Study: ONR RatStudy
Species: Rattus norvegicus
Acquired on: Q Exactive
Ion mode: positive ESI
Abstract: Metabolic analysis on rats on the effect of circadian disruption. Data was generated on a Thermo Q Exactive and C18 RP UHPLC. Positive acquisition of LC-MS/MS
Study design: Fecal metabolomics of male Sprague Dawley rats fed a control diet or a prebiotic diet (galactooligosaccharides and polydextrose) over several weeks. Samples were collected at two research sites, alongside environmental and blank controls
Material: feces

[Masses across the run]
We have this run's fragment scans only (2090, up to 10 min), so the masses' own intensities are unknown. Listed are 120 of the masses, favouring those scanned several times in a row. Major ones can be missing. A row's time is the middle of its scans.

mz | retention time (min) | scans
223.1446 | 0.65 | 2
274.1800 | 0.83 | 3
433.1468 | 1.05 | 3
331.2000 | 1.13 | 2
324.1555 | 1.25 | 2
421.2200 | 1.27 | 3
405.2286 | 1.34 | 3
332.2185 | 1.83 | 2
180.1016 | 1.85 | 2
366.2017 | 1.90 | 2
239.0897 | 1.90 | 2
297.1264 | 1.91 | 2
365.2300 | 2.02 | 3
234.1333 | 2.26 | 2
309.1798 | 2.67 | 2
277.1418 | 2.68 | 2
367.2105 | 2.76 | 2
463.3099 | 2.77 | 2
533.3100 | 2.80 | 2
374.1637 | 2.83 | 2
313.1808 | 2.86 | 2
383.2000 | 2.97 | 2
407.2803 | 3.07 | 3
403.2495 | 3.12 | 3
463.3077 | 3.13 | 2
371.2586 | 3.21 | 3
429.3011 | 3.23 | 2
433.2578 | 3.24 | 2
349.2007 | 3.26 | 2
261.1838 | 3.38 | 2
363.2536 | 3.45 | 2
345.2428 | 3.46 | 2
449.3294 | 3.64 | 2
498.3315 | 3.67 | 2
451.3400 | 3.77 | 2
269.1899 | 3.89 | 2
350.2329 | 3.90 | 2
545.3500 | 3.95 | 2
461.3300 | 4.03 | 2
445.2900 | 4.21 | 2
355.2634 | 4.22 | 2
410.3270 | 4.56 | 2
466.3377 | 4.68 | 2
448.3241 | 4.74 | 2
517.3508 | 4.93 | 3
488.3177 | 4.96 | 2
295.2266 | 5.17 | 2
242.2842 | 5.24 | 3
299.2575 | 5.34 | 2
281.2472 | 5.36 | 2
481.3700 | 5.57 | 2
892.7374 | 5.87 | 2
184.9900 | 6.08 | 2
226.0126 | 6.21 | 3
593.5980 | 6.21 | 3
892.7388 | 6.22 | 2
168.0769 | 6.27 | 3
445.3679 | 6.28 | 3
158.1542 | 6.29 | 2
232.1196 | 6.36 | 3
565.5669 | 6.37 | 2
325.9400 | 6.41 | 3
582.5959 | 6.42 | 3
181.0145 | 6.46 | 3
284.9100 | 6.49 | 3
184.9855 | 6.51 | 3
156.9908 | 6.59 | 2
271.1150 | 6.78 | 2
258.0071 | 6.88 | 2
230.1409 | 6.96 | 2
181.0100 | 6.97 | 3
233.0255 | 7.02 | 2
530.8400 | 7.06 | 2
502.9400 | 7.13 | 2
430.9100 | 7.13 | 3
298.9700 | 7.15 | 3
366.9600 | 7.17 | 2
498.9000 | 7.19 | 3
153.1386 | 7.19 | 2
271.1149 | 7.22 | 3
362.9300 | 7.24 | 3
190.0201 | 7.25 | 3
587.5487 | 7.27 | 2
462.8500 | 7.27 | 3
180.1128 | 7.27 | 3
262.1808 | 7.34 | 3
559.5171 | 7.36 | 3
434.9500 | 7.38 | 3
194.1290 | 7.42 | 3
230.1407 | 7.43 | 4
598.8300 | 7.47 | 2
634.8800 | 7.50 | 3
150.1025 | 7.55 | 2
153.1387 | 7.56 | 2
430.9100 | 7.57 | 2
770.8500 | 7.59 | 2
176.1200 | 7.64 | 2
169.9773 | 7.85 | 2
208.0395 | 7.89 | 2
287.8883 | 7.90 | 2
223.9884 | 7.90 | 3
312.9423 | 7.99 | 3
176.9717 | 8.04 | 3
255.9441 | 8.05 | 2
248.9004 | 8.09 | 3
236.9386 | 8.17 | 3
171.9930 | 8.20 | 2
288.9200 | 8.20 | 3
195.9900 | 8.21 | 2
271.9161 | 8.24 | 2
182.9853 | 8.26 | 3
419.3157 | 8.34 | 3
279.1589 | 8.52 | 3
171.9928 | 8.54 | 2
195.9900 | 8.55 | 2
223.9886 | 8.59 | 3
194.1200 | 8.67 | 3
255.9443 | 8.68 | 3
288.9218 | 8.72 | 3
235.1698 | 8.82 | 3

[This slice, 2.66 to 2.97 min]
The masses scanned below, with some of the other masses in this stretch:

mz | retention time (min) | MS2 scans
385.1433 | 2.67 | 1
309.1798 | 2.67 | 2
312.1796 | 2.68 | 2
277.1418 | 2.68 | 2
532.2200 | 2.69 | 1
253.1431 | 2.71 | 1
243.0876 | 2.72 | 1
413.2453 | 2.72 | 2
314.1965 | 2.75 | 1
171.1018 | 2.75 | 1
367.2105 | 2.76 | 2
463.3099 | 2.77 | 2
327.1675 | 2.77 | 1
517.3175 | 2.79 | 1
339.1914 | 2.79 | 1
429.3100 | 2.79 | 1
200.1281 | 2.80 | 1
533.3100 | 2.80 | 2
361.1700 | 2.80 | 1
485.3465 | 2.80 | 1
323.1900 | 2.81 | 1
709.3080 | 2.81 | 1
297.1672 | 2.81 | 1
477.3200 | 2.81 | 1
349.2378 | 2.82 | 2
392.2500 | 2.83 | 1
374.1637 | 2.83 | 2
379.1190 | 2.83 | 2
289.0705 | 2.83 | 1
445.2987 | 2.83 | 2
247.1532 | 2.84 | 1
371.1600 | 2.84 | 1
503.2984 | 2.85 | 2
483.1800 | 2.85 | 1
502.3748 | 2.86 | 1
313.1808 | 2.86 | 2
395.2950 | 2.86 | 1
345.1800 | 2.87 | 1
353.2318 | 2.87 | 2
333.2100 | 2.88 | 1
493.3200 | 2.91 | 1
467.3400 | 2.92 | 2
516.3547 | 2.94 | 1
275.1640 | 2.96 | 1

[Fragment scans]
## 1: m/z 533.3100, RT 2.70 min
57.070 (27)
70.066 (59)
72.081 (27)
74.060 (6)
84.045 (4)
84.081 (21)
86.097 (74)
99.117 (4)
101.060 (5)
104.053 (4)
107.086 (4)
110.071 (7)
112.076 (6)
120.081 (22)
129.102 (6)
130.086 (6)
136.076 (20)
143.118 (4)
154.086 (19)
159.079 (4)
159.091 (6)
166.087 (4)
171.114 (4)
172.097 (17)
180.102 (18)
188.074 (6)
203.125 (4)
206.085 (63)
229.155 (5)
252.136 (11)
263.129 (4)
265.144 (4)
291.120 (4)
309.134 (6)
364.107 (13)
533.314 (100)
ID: Low-mass fragments fit 159.091 C10H11N2+, 120.081 C8H10N+, 107.086 C8H11+, 99.117 C7H15+, 86.097 C5H12N+, 84.081 C5H10N+, 84.045 C4H6NO+, 74.060 C3H8NO+, 72.081 C4H10N+, 70.066 C4H8N+, 57.070 C4H9+. No formula scored well. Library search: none.

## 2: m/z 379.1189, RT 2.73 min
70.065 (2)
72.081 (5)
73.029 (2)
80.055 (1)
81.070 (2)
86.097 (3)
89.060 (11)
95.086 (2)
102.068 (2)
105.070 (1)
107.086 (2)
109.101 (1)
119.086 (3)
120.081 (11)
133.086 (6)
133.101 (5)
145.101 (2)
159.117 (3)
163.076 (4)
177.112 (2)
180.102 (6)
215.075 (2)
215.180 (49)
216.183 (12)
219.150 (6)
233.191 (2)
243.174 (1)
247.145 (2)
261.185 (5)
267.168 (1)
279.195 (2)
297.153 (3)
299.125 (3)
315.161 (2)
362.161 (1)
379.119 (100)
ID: Low-mass fragments fit 159.117 C12H15+, 133.101 C10H13+, 120.081 C8H10N+, 119.086 C9H11+, 89.060 C4H9O2+, 86.097 C5H12N+, 72.081 C4H10N+. No formula scored well. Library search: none.

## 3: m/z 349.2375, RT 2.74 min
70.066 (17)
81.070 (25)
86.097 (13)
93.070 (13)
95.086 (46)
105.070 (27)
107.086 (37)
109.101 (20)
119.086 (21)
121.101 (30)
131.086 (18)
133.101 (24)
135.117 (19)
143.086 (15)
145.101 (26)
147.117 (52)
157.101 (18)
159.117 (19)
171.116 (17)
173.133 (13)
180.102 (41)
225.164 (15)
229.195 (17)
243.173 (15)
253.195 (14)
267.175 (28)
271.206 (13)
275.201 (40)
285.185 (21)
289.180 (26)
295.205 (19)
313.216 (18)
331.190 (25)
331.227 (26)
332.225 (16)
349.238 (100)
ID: Losses from the precursor: H2O to 331.227, 2 H2O to 313.216, 3 H2O to 295.205. Low-mass fragments fit 173.133 C13H17+, 159.117 C12H15+, 157.101 C12H13+, 147.117 C11H15+, 145.101 C11H13+, 143.086 C11H11+, 135.117 C10H15+, 133.101 C10H13+, 131.086 C10H11+, 119.086 C9H11+, 109.101 C8H13+, 107.086 C8H11+, 105.070 C8H9+, 95.086 C7H11+, 93.070 C7H9+, 86.097 C5H12N+, 81.070 C6H9+, 70.066 C4H8N+. No formula scored well. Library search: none.

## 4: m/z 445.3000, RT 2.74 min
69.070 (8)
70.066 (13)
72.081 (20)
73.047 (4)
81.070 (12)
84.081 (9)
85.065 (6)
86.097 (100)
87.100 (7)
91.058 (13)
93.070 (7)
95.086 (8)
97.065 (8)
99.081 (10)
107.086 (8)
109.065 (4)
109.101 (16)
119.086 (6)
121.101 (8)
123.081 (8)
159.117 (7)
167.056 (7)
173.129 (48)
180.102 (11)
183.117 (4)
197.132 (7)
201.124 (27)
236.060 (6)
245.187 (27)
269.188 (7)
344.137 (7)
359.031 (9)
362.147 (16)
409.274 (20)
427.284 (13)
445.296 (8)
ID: C21H41N4O6+; most likely C21H40N4O6 as [M+H]+. No structure assigned. This scan alone may not settle the call.
Peaks:
- 69.070 C5H9+
- 70.066 C4H8N+
- 72.081 C4H10N+
- 81.070 C6H9+
- 84.081 C5H10N+
- 85.065 C5H9O+
- 86.097 C5H12N+
- 93.070 C7H9+
- 95.086 C7H11+
- 97.065 C6H9O+
- 99.081 C6H11O+
- 107.086 C8H11+
- 109.101 C8H13+
- 119.086 C9H11+
- 123.081 C8H11O+
- 159.117 C12H15+
- 173.129 C8H17N2O2+
- 180.102 C10H14NO2+
- 197.132 C15H17+
- 201.124 C9H17N2O3+
- 245.187 C12H25N2O3+
- 269.188 C19H25O+

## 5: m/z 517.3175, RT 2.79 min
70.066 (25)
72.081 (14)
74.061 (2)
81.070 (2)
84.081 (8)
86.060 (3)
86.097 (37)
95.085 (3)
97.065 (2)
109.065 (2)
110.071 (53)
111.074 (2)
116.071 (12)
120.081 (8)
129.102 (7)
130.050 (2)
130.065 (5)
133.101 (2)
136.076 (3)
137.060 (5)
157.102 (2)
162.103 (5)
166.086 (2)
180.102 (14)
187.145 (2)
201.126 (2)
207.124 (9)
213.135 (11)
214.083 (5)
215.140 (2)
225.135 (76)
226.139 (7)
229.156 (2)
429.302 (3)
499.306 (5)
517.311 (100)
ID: Low-mass fragments fit 130.065 C9H8N+, 120.081 C8H10N+, 116.071 C5H10NO2+, 86.097 C5H12N+, 84.081 C5H10N+, 72.081 C4H10N+, 70.066 C4H8N+. Tentative formulas, best first: C31H41N4O3+, score 0.12. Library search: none.

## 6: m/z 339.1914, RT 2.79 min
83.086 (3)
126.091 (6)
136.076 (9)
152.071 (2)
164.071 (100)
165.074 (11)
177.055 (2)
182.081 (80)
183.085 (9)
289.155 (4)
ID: Best ion formula, uncertain: C20H28NaO3+. This ion alone may not settle the call. Much of the strong signal is not assigned to this ion.

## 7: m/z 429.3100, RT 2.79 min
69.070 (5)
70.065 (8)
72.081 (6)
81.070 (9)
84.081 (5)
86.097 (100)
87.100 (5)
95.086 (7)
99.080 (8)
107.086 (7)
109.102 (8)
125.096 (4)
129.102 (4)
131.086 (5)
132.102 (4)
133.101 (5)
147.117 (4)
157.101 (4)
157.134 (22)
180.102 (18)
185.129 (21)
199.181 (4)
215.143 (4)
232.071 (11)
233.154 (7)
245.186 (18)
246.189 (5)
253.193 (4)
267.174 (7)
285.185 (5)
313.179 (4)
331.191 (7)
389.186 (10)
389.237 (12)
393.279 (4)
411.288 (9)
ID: C21H41N4O5+; most likely C21H40N4O5 as [M+H]+. No structure assigned. This scan alone may not settle the call.
Peaks:
- 69.070 C5H9+
- 70.065 C4H8N+
- 72.081 C4H10N+
- 81.070 C6H9+
- 84.081 C5H10N+
- 86.097 C5H12N+
- 95.086 C7H11+
- 99.080 C6H11O+
- 107.086 C8H11+
- 109.102 C8H13+
- 125.096 C8H13O+
- 129.102 C6H13N2O+
- 131.086 C10H11+
- 132.102 C6H14NO2+
- 133.101 C10H13+
- 157.101 C12H13+
- 157.134 C8H17N2O+
- 180.102 C10H14NO2+
- 185.129 C9H17N2O2+
- 215.143 C15H19O+
- 233.154 C15H21O2+
- 245.186 C12H25N2O3+
- 253.193 C14H25N2O2+
- 267.174 C19H23O+
- 285.185 C19H25O2+

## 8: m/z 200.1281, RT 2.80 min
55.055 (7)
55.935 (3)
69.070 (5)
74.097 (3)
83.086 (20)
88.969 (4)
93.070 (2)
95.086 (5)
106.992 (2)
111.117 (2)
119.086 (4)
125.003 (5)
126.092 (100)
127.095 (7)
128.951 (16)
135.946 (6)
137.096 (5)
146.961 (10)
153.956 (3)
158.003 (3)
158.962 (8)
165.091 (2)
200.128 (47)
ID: C10H18NO3+; most likely C10H17NO3 as [M+H]+. No structure assigned.
Peaks:
- 55.055 C4H7+
- 69.070 C5H9+
- 83.086 C6H11+
- 95.086 C7H11+
- 126.092 C7H12NO+ (loss of C3H6O2)
- 137.096 C9H13O+ (loss of CH5NO2)
- 200.128 C10H18NO3+ precursor

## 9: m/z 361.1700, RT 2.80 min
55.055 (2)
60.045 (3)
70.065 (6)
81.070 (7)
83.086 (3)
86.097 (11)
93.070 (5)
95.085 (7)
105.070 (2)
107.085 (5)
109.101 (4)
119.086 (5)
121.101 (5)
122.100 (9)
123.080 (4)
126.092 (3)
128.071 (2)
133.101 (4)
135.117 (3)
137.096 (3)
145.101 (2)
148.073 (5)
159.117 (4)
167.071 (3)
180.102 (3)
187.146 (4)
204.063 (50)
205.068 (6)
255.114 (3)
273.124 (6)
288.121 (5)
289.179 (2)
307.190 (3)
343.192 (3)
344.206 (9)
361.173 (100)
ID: Low-mass fragments fit 159.117 C12H15+, 135.117 C10H15+, 133.101 C10H13+, 119.086 C9H11+, 109.101 C8H13+, 107.085 C8H11+, 95.085 C7H11+, 93.070 C7H9+, 86.097 C5H12N+, 83.086 C6H11+, 81.070 C6H9+, 70.065 C4H8N+, 60.045 C2H6NO+. No formula scored well. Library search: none.

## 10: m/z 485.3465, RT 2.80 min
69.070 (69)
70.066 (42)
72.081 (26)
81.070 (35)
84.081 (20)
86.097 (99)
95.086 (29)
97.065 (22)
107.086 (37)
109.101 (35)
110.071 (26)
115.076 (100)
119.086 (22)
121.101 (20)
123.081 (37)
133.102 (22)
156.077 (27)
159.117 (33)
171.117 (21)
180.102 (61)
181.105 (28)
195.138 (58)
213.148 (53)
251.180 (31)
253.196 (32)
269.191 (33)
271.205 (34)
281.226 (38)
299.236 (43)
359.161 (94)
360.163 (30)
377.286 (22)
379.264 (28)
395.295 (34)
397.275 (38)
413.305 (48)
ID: Low-mass fragments fit 171.117 C13H15+, 159.117 C12H15+, 133.102 C10H13+, 119.086 C9H11+, 109.101 C8H13+, 107.086 C8H11+, 95.086 C7H11+, 86.097 C5H12N+, 84.081 C5H10N+, 81.070 C6H9+, 72.081 C4H10N+, 70.066 C4H8N+, 69.070 C5H9+. No formula scored well. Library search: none.

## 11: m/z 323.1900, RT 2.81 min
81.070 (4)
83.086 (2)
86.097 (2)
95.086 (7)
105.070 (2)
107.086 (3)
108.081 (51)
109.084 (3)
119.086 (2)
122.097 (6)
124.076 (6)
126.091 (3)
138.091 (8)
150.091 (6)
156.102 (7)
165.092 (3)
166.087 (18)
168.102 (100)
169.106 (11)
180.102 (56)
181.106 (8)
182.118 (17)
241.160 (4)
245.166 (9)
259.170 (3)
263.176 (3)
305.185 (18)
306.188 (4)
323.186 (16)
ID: Low-mass fragments fit 122.097 C8H12N+, 108.081 C7H10N+, 95.086 C7H11+. No formula scored well. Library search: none.

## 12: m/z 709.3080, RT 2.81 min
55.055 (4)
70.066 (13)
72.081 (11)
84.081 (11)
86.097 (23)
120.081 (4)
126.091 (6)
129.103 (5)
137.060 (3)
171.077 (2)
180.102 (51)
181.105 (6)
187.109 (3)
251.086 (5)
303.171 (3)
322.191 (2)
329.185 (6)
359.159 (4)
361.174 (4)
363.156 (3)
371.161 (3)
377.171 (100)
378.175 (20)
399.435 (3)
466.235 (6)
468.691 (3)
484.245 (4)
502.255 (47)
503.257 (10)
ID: Low-mass fragments fit 86.097 C5H12N+, 84.081 C5H10N+, 72.081 C4H10N+, 70.066 C4H8N+. No formula scored well. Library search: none.

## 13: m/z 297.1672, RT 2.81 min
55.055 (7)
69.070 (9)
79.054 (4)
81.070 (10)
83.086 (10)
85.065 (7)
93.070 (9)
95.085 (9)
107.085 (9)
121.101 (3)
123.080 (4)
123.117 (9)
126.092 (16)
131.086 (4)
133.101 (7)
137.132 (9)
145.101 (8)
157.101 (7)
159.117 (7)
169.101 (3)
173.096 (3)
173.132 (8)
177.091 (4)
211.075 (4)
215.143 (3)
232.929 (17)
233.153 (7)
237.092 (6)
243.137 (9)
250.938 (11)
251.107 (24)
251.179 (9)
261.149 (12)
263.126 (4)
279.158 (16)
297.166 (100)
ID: Losses from the precursor: H2O to 279.158, 3 H2O to 243.137. Low-mass fragments fit 173.132 C13H17+, 159.117 C12H15+, 157.101 C12H13+, 145.101 C11H13+, 137.132 C10H17+, 133.101 C10H13+, 131.086 C10H11+, 123.117 C9H15+, 107.085 C8H11+, 95.085 C7H11+, 93.070 C7H9+, 83.086 C6H11+, 81.070 C6H9+, 79.054 C6H7+, 69.070 C5H9+, 55.055 C4H7+. No formula scored well. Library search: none.

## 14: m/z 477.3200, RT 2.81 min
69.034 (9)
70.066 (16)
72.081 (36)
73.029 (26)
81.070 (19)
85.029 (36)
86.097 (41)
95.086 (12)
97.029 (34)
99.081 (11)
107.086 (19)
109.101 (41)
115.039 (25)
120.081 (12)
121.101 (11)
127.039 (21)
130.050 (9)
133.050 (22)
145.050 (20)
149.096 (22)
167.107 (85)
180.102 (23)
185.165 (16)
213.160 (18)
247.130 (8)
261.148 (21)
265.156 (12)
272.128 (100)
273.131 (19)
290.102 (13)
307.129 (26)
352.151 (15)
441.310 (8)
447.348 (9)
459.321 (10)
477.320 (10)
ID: Low-mass fragments fit 130.050 C5H8NO3+, 120.081 C8H10N+, 115.039 C5H7O3+, 109.101 C8H13+, 107.086 C8H11+, 95.086 C7H11+, 86.097 C5H12N+, 85.029 C4H5O2+, 81.070 C6H9+, 73.029 C3H5O2+, 72.081 C4H10N+, 70.066 C4H8N+. No formula scored well. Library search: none.

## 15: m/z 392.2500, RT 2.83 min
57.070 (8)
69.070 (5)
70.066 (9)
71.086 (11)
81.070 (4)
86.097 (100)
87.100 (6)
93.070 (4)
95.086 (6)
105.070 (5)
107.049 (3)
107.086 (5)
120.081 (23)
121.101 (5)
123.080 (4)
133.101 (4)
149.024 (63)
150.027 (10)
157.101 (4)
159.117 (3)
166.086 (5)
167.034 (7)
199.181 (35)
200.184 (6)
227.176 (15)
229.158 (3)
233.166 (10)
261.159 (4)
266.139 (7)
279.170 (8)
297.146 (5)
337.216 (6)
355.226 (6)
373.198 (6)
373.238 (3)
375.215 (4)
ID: Low-mass fragments fit 120.081 C8H10N+, 95.086 C7H11+, 86.097 C5H12N+, 71.086 C5H11+, 70.066 C4H8N+, 57.070 C4H9+. No formula scored well. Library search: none.

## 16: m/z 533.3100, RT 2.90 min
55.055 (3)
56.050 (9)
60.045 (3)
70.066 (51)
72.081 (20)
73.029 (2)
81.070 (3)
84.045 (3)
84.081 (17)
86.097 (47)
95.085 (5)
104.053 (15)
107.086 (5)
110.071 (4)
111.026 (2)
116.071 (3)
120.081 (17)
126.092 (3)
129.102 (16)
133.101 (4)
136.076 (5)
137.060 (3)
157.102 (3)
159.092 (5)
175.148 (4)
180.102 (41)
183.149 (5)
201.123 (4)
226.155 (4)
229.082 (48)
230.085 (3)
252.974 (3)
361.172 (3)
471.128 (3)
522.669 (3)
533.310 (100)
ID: Low-mass fragments fit 157.102 C12H13+, 133.101 C10H13+, 120.081 C8H10N+, 116.071 C5H10NO2+, 107.086 C8H11+, 95.085 C7H11+, 86.097 C5H12N+, 84.081 C5H10N+, 84.045 C4H6NO+, 81.070 C6H9+, 72.081 C4H10N+, 70.066 C4H8N+, 60.045 C2H6NO+, 56.050 C3H6N+, 55.055 C4H7+. No formula scored well. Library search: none.

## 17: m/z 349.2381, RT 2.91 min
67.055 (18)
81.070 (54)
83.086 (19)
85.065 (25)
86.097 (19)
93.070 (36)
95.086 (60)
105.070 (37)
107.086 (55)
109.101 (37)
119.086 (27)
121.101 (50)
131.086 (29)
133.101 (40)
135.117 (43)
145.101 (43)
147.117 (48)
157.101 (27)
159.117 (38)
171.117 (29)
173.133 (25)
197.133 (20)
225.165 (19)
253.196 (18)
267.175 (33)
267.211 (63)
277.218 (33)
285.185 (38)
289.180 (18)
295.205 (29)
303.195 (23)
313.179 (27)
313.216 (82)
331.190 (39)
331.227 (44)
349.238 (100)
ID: Losses from the precursor: H2O to 331.227, 2 H2O to 313.216, C2H6O to 303.195. Low-mass fragments fit 173.133 C13H17+, 171.117 C13H15+, 159.117 C12H15+, 157.101 C12H13+, 147.117 C11H15+, 145.101 C11H13+, 135.117 C10H15+, 133.101 C10H13+, 131.086 C10H11+, 119.086 C9H11+, 109.101 C8H13+, 107.086 C8H11+, 105.070 C8H9+, 95.086 C7H11+, 93.070 C7H9+, 86.097 C5H12N+, 83.086 C6H11+, 81.070 C6H9+, 67.055 C5H7+. No formula scored well. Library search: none.

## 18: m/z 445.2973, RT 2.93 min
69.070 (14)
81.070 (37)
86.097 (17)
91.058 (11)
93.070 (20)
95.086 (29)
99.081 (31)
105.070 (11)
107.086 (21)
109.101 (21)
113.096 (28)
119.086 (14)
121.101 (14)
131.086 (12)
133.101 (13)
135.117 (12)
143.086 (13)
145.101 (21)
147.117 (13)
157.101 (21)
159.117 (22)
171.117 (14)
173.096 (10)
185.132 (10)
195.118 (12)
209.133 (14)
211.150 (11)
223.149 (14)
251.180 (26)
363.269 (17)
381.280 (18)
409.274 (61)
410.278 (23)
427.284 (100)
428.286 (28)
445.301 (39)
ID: Losses from the precursor: CH2O2 + H2O to 381.280. Low-mass fragments fit 171.117 C13H15+, 159.117 C12H15+, 157.101 C12H13+, 147.117 C11H15+, 145.101 C11H13+, 143.086 C11H11+, 135.117 C10H15+, 133.101 C10H13+, 131.086 C10H11+, 119.086 C9H11+, 109.101 C8H13+, 107.086 C8H11+, 105.070 C8H9+, 95.086 C7H11+, 93.070 C7H9+, 86.097 C5H12N+, 81.070 C6H9+, 69.070 C5H9+. No formula scored well. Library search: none.

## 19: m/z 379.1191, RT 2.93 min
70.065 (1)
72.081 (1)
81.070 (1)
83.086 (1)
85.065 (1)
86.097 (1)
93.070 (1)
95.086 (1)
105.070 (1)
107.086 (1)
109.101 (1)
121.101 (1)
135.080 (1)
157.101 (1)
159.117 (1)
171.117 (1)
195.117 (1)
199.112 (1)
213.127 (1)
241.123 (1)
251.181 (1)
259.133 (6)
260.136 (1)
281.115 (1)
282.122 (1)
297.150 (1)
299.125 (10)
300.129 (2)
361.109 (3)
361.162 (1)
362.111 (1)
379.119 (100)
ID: Best ion formula, uncertain: C17H24NaO6S+.
Peaks:
- 81.070 C6H9+
- 83.086 C6H11+
- 85.065 C5H9O+
- 93.070 C7H9+
- 95.086 C7H11+
- 105.070 C8H9+
- 107.086 C8H11+
- 109.101 C8H13+
- 135.080 C9H11O+
- 157.101 C12H13+
- 159.117 C12H15+
- 171.117 C13H15+
- 299.125 C16H20NaO4+ (loss of CH4O2S)
- 361.109 C17H22NaO5S+ (loss of H2O)
- 379.119 C17H24NaO6S+ precursor

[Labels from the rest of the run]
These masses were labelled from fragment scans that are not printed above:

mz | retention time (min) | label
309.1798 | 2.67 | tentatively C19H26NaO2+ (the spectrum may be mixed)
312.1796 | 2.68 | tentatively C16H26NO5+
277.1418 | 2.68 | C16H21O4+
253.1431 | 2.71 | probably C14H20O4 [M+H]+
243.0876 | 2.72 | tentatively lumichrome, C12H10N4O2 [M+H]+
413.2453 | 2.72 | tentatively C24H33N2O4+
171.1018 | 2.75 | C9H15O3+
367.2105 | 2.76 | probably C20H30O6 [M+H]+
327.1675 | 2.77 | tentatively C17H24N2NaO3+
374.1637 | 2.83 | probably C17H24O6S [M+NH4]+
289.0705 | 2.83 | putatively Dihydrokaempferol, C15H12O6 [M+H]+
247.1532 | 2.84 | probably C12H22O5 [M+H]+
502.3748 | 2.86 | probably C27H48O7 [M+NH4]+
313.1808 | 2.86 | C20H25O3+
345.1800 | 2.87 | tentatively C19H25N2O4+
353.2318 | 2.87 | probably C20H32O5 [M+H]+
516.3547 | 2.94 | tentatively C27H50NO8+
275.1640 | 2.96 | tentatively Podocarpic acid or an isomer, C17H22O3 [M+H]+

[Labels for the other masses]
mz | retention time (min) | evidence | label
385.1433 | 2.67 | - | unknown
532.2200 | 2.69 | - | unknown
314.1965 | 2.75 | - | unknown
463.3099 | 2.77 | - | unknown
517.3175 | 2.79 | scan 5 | unknown
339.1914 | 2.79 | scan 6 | tentatively C20H28NaO3+ (the spectrum may be mixed)
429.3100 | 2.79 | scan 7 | probably C21H40N4O5 [M+H]+
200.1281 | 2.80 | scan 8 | probably C10H17NO3 [M+H]+
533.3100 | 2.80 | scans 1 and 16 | unknown
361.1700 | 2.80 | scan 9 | unknown
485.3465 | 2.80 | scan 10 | unknown
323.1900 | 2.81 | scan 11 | unknown
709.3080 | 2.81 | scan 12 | unknown
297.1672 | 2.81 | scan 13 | unknown
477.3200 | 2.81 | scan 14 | unknown
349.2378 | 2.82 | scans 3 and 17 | unknown
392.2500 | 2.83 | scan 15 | unknown
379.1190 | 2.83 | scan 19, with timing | probably [M+Na]+ of the molecule that gives 374.1637 (C17H24O6S)
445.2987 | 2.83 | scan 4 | probably C21H40N4O6 [M+H]+
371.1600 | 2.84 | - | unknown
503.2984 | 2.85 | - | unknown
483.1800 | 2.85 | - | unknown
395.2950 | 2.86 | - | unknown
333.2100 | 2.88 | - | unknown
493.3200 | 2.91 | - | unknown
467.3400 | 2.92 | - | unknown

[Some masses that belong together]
- At 2.83 min, 2 masses probably come from one molecule, C17H24O6S: 374.1637 [M+NH4]+ and 379.1190 [M+Na]+.